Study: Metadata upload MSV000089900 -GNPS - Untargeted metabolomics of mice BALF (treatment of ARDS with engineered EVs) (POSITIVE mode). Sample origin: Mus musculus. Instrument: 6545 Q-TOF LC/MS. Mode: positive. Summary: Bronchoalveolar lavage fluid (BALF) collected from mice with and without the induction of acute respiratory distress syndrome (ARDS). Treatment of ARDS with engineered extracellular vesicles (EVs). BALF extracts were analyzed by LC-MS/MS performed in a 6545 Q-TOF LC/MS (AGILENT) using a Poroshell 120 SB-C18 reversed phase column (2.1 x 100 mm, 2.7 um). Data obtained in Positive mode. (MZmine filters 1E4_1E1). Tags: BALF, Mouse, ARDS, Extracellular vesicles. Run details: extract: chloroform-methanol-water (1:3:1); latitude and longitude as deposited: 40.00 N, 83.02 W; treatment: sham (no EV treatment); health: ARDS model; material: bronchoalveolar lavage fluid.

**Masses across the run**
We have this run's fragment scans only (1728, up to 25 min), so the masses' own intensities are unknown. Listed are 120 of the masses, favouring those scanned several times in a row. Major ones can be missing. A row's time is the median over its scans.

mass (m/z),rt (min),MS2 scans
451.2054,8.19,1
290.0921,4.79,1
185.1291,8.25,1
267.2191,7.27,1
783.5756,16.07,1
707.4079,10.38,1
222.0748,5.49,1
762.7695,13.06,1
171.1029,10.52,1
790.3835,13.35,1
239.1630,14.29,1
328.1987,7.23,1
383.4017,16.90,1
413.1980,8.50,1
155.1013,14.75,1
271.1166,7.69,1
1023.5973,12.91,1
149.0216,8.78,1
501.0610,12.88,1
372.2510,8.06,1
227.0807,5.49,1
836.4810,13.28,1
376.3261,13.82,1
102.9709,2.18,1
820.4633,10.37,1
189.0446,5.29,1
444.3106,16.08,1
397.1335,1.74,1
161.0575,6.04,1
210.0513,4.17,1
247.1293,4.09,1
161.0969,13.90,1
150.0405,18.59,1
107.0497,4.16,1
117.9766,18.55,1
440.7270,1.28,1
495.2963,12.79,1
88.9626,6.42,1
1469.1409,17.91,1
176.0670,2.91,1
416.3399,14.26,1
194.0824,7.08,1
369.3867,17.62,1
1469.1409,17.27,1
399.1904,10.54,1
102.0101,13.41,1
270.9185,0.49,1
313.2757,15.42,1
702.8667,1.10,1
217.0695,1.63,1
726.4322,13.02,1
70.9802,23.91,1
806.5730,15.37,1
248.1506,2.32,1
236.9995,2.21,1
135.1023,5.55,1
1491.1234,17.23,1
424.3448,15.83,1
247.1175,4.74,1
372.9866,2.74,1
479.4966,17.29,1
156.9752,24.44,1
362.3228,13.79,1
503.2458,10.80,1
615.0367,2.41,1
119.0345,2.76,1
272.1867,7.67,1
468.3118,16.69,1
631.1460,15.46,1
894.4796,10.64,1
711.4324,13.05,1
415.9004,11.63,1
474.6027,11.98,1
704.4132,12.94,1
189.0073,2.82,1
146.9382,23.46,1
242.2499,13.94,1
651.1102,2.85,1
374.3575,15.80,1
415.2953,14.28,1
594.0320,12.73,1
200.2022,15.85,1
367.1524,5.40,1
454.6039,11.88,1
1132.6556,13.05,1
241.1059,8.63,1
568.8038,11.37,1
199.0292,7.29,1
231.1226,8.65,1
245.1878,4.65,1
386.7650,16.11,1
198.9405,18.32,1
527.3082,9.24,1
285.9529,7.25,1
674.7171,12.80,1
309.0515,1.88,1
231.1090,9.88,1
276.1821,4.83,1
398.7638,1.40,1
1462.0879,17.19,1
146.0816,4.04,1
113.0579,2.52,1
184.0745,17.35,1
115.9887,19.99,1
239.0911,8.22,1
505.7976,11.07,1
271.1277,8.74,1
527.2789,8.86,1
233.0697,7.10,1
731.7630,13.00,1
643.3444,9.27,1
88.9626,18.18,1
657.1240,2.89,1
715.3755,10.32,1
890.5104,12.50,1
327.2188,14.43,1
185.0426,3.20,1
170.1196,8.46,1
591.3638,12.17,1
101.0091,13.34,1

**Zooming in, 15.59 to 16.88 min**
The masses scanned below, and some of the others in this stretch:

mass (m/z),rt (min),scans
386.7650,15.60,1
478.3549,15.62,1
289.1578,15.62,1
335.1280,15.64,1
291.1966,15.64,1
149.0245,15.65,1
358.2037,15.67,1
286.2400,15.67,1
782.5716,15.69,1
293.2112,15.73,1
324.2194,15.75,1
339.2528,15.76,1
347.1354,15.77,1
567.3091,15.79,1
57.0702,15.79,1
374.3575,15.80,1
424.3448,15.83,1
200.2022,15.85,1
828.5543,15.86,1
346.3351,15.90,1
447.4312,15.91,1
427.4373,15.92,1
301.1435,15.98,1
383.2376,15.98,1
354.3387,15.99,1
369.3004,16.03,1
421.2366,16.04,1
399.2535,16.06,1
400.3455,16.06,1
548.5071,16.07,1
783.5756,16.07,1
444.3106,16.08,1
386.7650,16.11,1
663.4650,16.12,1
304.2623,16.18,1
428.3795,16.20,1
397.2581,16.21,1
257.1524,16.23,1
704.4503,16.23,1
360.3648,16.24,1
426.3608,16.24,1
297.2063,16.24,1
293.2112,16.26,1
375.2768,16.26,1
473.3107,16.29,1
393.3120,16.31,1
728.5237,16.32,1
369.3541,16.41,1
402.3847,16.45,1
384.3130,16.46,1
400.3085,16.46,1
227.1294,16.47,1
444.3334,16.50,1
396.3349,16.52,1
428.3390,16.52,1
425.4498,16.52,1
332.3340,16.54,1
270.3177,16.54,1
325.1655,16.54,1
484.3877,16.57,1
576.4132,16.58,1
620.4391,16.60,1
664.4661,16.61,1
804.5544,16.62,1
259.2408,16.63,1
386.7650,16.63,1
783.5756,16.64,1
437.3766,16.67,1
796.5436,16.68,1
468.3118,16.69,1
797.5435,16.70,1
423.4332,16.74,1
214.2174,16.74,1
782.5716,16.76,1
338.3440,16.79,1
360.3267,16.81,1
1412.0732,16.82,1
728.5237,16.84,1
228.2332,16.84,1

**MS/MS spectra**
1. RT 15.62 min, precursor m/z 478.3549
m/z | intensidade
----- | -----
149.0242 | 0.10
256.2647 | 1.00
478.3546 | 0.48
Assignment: Formula candidates: C28H48NO5+, score 0.67. The first would be C28H47NO5 as [M+H]+. If C28H48NO5+: peaks explained: 256.2647 C16H34NO+, 149.0242 C8H5O3+.

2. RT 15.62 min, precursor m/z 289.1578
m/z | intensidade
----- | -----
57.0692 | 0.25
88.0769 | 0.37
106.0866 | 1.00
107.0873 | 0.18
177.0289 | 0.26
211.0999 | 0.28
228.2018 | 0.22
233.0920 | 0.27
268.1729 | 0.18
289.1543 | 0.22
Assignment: Not annotated.

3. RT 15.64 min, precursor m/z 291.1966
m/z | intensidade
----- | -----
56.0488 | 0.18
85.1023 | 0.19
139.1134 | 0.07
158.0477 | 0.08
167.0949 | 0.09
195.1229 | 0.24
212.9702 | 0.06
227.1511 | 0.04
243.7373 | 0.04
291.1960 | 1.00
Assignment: Tentative composition C18H27O3+. A better scan would help confirm this.

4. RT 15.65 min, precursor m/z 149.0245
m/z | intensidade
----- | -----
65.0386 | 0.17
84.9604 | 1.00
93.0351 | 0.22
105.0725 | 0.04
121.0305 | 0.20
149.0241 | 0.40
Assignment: The ion is C8H5O3+. May be an in-source fragment. Much of the strong signal is not assigned to this ion.

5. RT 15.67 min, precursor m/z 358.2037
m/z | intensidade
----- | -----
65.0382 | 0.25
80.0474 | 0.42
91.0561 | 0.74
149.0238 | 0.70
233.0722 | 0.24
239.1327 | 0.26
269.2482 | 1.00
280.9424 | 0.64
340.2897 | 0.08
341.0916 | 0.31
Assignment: Tentative composition C21H28NO4+. Much of the strong signal is not assigned to this ion.

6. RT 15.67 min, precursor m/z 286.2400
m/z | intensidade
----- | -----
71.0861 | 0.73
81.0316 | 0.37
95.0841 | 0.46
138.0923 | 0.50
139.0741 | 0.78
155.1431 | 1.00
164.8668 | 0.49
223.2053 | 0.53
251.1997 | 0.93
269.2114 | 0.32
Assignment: The ion is C16H32NO3+.

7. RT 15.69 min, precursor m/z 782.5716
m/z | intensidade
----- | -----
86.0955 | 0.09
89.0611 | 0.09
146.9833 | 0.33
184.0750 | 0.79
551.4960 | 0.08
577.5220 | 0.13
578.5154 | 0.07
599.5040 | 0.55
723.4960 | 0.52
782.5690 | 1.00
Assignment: The ion is C42H82NNaO8P+.

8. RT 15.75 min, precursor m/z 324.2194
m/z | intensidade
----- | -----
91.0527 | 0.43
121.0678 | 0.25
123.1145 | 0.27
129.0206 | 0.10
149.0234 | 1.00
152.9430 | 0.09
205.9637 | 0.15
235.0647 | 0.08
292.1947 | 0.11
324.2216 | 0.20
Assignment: Tentative composition C18H30NO4+. A better scan would help confirm this.

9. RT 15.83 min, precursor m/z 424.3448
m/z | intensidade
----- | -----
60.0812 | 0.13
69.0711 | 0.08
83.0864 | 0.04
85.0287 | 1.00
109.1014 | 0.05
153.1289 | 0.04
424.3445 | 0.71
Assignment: The ion is C25H46NO4+. Class: Fatty Acyls.
Annotated peaks:
- 424.3445 precursor
- 109.1014 C8H13+
- 85.0287 C4H5O2+
- 83.0864 C6H11+
- 69.0711 C5H9+
- 60.0812 C3H10N+

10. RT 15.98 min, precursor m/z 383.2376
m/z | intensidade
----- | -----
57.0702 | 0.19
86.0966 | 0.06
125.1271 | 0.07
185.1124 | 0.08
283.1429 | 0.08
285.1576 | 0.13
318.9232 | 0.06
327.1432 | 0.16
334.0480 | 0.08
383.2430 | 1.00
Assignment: Unassigned.

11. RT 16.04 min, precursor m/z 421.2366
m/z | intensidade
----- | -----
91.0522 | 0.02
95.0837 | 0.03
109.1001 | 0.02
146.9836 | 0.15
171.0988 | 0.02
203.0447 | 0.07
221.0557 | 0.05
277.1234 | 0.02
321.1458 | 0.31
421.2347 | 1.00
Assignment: C18H39NaO7P+; most likely C18H39O7P as [M+Na]+. No structure assigned. Class: Organic phosphoric acids and derivatives.
Ranked candidates for C18H39O7P [M+Na]+:
- Tri(butoxyethyl)phosphate, CCCCOCCOP(=O)(OCCOCCCC)OCCOCCCC 16%
- none of these 84%
Annotated peaks:
- 421.2347 precursor
- 321.1458 C12H27NaO6P+
- 221.0557 C6H15NaO5P+
- 203.0447 C6H13NaO4P+
- 171.0988 C7H16NaO3+
- 146.9836 C4H4O4P+

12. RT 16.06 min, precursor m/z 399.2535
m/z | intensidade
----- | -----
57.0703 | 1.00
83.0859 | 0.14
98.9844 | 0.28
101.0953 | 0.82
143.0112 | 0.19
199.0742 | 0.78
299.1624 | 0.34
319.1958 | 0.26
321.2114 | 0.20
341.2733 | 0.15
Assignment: Elutes with scan 11, and the two masses fit one molecule, C18H39O7P, as [M+Na]+ there and [M+H]+ here. Tri(butoxyethyl)phosphate, CCCCOCCOP(=O)(OCCOCCCC)OCCOCCCC; C18H39O7P, [M+H]+. No standard was run. Class: Organic phosphoric acids and derivatives.
Ranked candidates for C18H39O7P [M+H]+:
- Tri(butoxyethyl)phosphate, CCCCOCCOP(=O)(OCCOCCCC)OCCOCCCC 92%
- none of these 8%
Annotated peaks:
- 299.1624 C12H28O6P+
- 199.0742 C6H16O5P+
- 143.0112 C2H8O5P+
- 98.9844 H4O4P+
- 83.0859 C6H11+
- 57.0703 C4H9+

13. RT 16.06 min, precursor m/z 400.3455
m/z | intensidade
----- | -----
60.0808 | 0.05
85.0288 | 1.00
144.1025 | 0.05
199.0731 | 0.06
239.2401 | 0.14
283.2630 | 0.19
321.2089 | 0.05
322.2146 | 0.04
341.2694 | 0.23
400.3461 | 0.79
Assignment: Fragments are those of a acylcarnitine. Mass fits CAR 16:0, C23H45NO4, as [M+H]+.
Annotated peaks:
- 400.3461 precursor
- 341.2694 C20H37O4+ (C3H9N lost)
- 283.2630 C18H35O2+
- 144.1025 C7H14NO2+
- 85.0288 C4H5O2+
- 60.0808 C3H10N+

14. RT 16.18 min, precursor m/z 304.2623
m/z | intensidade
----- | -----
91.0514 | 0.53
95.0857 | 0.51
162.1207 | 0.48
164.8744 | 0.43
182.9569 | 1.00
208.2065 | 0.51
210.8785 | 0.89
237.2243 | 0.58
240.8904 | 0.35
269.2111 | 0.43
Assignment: The ion is C18H35NNaO+. This ion alone may not settle the call.

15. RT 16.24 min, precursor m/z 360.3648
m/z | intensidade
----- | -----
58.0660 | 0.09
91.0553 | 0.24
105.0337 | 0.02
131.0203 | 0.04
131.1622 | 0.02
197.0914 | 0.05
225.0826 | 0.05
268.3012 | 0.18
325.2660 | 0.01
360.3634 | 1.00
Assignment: Cetalkonium, CCCCCCCCCCCCCCCC[N+](C)(C)Cc1ccccc1 or a close isomer (C25H46N, [M]+). Class: Benzene and substituted derivatives.
Annotated peaks:
- 360.3634 precursor
- 268.3012 C18H38N+ (C7H8 lost)
- 91.0553 C7H7+
- 58.0660 C3H8N+

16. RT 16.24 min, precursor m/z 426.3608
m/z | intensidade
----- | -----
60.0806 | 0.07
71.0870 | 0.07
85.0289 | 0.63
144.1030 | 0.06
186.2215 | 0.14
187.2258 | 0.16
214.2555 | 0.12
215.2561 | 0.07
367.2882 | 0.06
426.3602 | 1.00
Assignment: Lipid: CAR 18:1 (C25H47NO4, [M+H]+).
Annotated peaks:
- 426.3602 precursor
- 186.2215 C12H28N+
- 144.1030 C7H14NO2+
- 85.0289 C4H5O2+
- 60.0806 C3H10N+

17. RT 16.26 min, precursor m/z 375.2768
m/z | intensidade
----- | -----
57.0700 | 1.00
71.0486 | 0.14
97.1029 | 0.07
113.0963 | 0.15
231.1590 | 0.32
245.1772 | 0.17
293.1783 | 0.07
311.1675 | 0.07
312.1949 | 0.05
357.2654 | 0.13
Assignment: C20H39O6+; most likely C20H38O6 as [M+H]+. No structure assigned. Class: Fatty Acyls.
Ranked candidates for C20H38O6 [M+H]+:
- CCCCC(CC)C(=O)OCC(CO)(CO)COC(=O)C(CC)CCC (in silico) 19%
- none of these 81%
Annotated peaks:
- 357.2654 C20H37O5+ (H2O lost)
- 231.1590 C12H23O4+
- 113.0963 C7H13O+
- 71.0486 C4H7O+
- 57.0700 C4H9+

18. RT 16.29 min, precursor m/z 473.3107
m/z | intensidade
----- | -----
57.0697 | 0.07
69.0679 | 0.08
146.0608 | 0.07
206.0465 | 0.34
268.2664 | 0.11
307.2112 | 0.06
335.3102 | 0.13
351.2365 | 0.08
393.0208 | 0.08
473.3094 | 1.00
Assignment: No annotation.

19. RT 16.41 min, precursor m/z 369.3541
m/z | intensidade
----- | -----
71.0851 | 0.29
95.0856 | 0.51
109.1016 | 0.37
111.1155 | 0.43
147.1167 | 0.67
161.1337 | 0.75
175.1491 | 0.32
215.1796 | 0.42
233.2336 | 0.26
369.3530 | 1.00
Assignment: The ion is C27H45+. Class: Steroids and steroid derivatives.
Ranked candidates:
- Cholesterol, CC(C)CCCC(C)C1CCC2C3CC=C4CC(O)CCC4(C)C3CCC12C as [M+H-H2O]+ 10%
- 9,10-seco-5,7,10(19)-cholestatriene, C=C1CCCCC1=CC=C1CCCC2(C)C1CCC2C(C)CCCC(C)C as [M+H]+ 6%
- 5alpha-cholest-7-en-3beta-ol, CC(C)CCCC(C)C1CCC2C3=CCC4CC(O)CCC4(C)C3CCC21C as [M+H-H2O]+ 5%
- none of these 79%
Annotated peaks:
- 369.3530 precursor
- 215.1796 C16H23+
- 175.1491 C13H19+
- 161.1337 C12H17+
- 147.1167 C11H15+
- 109.1016 C8H13+
- 95.0856 C7H11+
- 71.0851 C5H11+

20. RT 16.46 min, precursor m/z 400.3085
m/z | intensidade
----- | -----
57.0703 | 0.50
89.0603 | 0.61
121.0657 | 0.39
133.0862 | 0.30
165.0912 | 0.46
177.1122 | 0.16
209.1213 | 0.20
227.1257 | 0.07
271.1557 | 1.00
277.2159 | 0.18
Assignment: The ion is C22H42NO5+. Class: Benzene and substituted derivatives.
Annotated peaks:
- 271.1557 C14H23O5+
- 165.0912 C10H13O2+
- 121.0657 C8H9O+
- 57.0703 C4H9+

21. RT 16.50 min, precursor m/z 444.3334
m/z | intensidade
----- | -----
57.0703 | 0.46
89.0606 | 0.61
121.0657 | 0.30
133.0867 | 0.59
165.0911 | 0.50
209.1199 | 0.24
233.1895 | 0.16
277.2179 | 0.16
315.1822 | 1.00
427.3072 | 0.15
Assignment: The ion is C24H46NO6+. Class: Benzene and substituted derivatives.
Annotated peaks:
- 427.3072 C24H43O6+ (NH3 lost)
- 315.1822 C16H27O6+
- 233.1895 C16H25O+
- 209.1199 C15H15N+•
- 165.0911 C10H13O2+
- 121.0657 C8H9O+
- 57.0703 C4H9+

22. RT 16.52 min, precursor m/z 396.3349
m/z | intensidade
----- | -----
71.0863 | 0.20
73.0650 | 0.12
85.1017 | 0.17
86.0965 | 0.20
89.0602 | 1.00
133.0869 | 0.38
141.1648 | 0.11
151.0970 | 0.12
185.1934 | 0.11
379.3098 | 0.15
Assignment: The ion is C20H46NO6+. Class: Organooxygen compounds.
Annotated peaks:
- 151.0970 C6H15O4+
- 141.1648 C10H21+
- 133.0869 C6H13O3+
- 89.0602 C4H9O2+
- 85.1017 C6H13+
- 73.0650 C4H9O+
- 71.0863 C5H11+

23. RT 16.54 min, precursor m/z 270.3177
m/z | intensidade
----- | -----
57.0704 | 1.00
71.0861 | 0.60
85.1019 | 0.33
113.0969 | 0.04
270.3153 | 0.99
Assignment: The ion is C18H40N+. Class: Organonitrogen compounds.
Annotated peaks:
- 270.3153 precursor
- 85.1019 C6H13+
- 71.0861 C5H11+
- 57.0704 C4H9+

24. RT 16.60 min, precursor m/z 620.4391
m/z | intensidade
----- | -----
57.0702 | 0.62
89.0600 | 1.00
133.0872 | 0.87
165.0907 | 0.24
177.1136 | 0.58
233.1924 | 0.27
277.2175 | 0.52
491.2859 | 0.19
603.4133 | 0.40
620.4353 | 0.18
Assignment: C32H62NO10+; most likely C32H58O10 as [M+NH4]+. No structure assigned.
Ranked candidates for C32H58O10 [M+NH4]+:
- Igepal CA, CC(C)(C)CC(C)(C)c1ccc(OCCOCCOCCOCCOCCOCCOCCOCCOCCO)cc1 48%
- CCCCCCCCc1ccc(OCCOCCOCCOCCOCCOCCOCCOCCOCCO)cc1 10%
- none of these 42%
Annotated peaks:
- 620.4353 precursor
- 603.4133 C32H59O10+ (NH3 lost)
- 491.2859 C24H43O10+
- 277.2175 C18H29O2+
- 165.0907 C10H13O2+
- 133.0872 C6H13O3+
- 89.0600 C4H9O2+
- 57.0702 C4H9+

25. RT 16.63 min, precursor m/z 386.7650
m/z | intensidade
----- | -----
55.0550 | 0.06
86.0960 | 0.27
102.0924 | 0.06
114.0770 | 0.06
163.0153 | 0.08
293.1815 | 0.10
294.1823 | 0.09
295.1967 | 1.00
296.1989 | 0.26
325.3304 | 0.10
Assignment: No annotation.

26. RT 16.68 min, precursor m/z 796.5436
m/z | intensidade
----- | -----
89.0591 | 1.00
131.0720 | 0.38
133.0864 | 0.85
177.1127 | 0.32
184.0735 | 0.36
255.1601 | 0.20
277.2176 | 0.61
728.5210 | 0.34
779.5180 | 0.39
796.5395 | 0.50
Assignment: Unknown.

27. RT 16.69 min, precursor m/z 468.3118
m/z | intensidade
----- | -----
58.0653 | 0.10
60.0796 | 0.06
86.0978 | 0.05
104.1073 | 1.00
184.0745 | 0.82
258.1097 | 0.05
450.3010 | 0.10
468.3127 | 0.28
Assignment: lysophosphatidylcholine; LPC 14:0; C22H46NO7P; [M+H]+.
Annotated peaks:
- 468.3127 precursor
- 450.3010 C22H45NO6P+ (H2O lost)
- 258.1097 C8H21NO6P+
- 184.0745 C5H15NO4P+
- 104.1073 C5H14NO+
- 58.0653 C3H8N+

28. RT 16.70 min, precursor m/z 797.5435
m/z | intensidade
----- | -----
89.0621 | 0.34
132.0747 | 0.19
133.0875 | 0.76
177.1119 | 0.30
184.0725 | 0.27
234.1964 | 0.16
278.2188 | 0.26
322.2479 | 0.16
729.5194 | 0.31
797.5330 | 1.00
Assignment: Unassigned.

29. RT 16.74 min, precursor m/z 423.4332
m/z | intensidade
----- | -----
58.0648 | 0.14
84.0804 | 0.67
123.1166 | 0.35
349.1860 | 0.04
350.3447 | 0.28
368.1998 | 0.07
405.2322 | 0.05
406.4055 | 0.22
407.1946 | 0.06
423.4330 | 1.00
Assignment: C27H55N2O+; most likely C27H54N2O as [M+H]+. No structure assigned. A better scan would help confirm this.
Ranked candidates for C27H54N2O [M+H]+:
- N-(2,2,6,6-tetramethylpiperidin-4-yl)octadecanamide, CCCCCCCCCCCCCCCCCC(=O)NC1CC(C)(C)NC(C)(C)C1 28%
- none of these 72%
Annotated peaks:
- 423.4330 precursor
- 406.4055 C27H52NO+ (NH3 lost)
- 123.1166 C9H15+
- 84.0804 C5H10N+
- 58.0648 C3H8N+

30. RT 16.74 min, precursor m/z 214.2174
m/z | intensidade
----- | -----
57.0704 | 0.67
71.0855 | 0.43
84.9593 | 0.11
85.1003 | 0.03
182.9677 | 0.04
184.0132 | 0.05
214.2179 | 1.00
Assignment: The ion is C13H28NO+.
Annotated peaks:
- 214.2179 precursor
- 71.0855 C5H11+
- 57.0704 C4H9+

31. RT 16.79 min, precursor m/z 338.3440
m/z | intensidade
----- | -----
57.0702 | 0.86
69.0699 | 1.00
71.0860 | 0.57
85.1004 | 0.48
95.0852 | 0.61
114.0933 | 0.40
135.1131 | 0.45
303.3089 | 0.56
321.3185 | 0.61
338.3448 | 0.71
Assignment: A weak lead: FA 22:1 amide, C22H43NO, [M+H]+. A better scan would help confirm this.
Annotated peaks:
- 338.3448 precursor
- 95.0852 C7H11+
- 85.1004 C6H13+
- 71.0860 C5H11+
- 69.0699 C5H9+
- 57.0702 C4H9+

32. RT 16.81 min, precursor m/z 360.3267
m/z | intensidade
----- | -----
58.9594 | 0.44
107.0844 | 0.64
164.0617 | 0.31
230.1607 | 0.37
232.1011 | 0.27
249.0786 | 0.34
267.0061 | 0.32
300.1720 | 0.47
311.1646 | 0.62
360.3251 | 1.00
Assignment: Appears at about the same time as scan 31, and the two masses fit one molecule, C22H43NO, as [M+H]+ there and [M+Na]+ here. So this ion is probably C22H43NNaO+.

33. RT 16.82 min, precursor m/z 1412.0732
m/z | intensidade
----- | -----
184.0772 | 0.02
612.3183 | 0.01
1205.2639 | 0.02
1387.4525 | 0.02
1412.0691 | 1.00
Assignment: Tentative composition C76H153N2O16P2+. This ion alone may not settle the call.

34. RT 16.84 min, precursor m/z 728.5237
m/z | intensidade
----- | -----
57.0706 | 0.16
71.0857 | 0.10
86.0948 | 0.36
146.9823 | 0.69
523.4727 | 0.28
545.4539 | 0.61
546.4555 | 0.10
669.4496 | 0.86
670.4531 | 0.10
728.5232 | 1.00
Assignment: C38H76NNaO8P+; most likely C38H76NO8P as [M+Na]+. No structure assigned. Class: Glycerophospholipids.
Annotated peaks:
- 728.5232 precursor
- 669.4496 C35H67NaO8P+ (C3H9N lost)
- 545.4539 C33H62NaO4+
- 146.9823 C2H5NaO4P+
- 71.0857 C5H11+
- 57.0706 C4H9+

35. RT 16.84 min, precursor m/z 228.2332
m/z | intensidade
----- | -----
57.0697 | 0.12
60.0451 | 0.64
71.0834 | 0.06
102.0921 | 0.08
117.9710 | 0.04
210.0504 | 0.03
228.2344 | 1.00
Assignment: Formula candidates: C14H30NO+, score 0.71. The first would be C14H29NO as [M+H]+. If C14H30NO+: fragments: 102.0921 C5H12NO+, 60.0451 C2H6NO+, 57.0697 C4H9+.

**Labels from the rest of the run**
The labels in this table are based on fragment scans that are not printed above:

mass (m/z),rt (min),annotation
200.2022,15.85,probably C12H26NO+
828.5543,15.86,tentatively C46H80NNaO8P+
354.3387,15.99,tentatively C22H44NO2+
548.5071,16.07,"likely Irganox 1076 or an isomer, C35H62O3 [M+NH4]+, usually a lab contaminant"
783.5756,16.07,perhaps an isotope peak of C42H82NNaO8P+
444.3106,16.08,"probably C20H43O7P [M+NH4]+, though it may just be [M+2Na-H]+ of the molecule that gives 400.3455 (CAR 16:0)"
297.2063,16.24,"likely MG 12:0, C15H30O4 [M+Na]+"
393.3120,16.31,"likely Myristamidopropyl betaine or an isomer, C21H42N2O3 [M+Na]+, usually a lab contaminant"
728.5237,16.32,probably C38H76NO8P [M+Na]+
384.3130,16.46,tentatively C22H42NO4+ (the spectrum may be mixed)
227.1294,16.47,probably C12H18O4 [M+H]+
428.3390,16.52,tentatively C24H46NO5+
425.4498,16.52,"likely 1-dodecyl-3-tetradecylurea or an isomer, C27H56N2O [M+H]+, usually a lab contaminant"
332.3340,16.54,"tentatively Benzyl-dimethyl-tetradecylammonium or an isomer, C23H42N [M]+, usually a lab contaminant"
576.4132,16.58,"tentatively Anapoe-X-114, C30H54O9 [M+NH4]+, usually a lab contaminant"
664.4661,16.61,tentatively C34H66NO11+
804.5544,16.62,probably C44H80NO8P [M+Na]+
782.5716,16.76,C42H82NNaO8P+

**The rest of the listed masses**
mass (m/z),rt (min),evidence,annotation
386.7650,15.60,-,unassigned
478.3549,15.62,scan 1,unassigned
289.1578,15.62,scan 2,unassigned
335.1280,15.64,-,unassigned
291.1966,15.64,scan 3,tentatively C18H27O3+
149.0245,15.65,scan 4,probably C8H5O3+ (the spectrum may be mixed)
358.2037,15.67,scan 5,tentatively C21H28NO4+ (the spectrum may be mixed)
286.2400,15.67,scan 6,probably C16H32NO3+
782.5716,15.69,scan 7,probably C42H82NNaO8P+
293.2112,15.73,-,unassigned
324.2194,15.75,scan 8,tentatively C18H30NO4+
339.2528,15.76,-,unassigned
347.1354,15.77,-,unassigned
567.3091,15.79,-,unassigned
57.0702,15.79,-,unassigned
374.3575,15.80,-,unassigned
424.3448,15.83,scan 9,C25H46NO4+
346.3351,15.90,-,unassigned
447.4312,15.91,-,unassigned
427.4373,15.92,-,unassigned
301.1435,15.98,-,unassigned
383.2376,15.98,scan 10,unassigned
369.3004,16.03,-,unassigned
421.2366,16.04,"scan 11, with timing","probably [M+Na]+ of the molecule that gives 399.2535 (Tri(butoxyethyl)phosphate), usually a lab contaminant"
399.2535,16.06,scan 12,"Tri(butoxyethyl)phosphate, C18H39O7P [M+H]+, usually a lab contaminant"
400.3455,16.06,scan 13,"CAR 16:0, C23H45NO4 [M+H]+"
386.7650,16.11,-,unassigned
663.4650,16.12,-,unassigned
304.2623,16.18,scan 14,probably C18H35NNaO+
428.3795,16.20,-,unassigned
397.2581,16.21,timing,probably [M+Na]+ of the molecule that gives 375.2768 (C20H38O6)
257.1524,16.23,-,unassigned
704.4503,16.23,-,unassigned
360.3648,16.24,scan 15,"Cetalkonium or an isomer, C25H46N [M]+, usually a lab contaminant"
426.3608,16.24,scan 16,"CAR 18:1, C25H47NO4 [M+H]+"
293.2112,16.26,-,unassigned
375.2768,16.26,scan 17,probably C20H38O6 [M+H]+
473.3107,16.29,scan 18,unassigned
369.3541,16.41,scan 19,C27H45+
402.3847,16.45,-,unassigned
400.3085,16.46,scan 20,C22H42NO5+
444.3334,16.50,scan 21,C24H46NO6+
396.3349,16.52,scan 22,C20H46NO6+
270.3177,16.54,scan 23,C18H40N+
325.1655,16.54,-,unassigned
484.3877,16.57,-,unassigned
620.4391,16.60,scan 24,probably C32H58O10 [M+NH4]+
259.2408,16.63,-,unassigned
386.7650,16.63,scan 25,unassigned
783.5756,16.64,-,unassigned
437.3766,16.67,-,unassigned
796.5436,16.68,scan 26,unassigned
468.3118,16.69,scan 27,"LPC 14:0, C22H46NO7P [M+H]+"
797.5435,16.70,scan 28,unassigned
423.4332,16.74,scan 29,probably C27H54N2O [M+H]+
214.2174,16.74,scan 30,C13H28NO+
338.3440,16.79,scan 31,"tentatively FA 22:1 amide, C22H43NO [M+H]+, usually a lab contaminant"
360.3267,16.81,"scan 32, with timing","probably [M+Na]+ of the molecule that gives 338.3440 (tentatively FA 22:1 amide), usually a lab contaminant"
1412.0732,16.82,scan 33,tentatively C76H153N2O16P2+
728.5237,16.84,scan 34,probably C38H76NO8P [M+Na]+
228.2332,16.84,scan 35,unassigned

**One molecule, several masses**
- At 16.06 min, 2 masses probably come from one molecule, Tri(butoxyethyl)phosphate (C18H39O7P), usually a lab contaminant: 399.2535 [M+H]+ and 421.2366 [M+Na]+.
- At 16.26 min, 2 masses probably come from one molecule, C20H38O6: 375.2768 [M+H]+ and 397.2581 [M+Na]+.
- At 16.79 min, 2 masses probably come from one molecule, tentatively FA 22:1 amide (C22H43NO), usually a lab contaminant: 338.3440 [M+H]+ and 360.3267 [M+Na]+.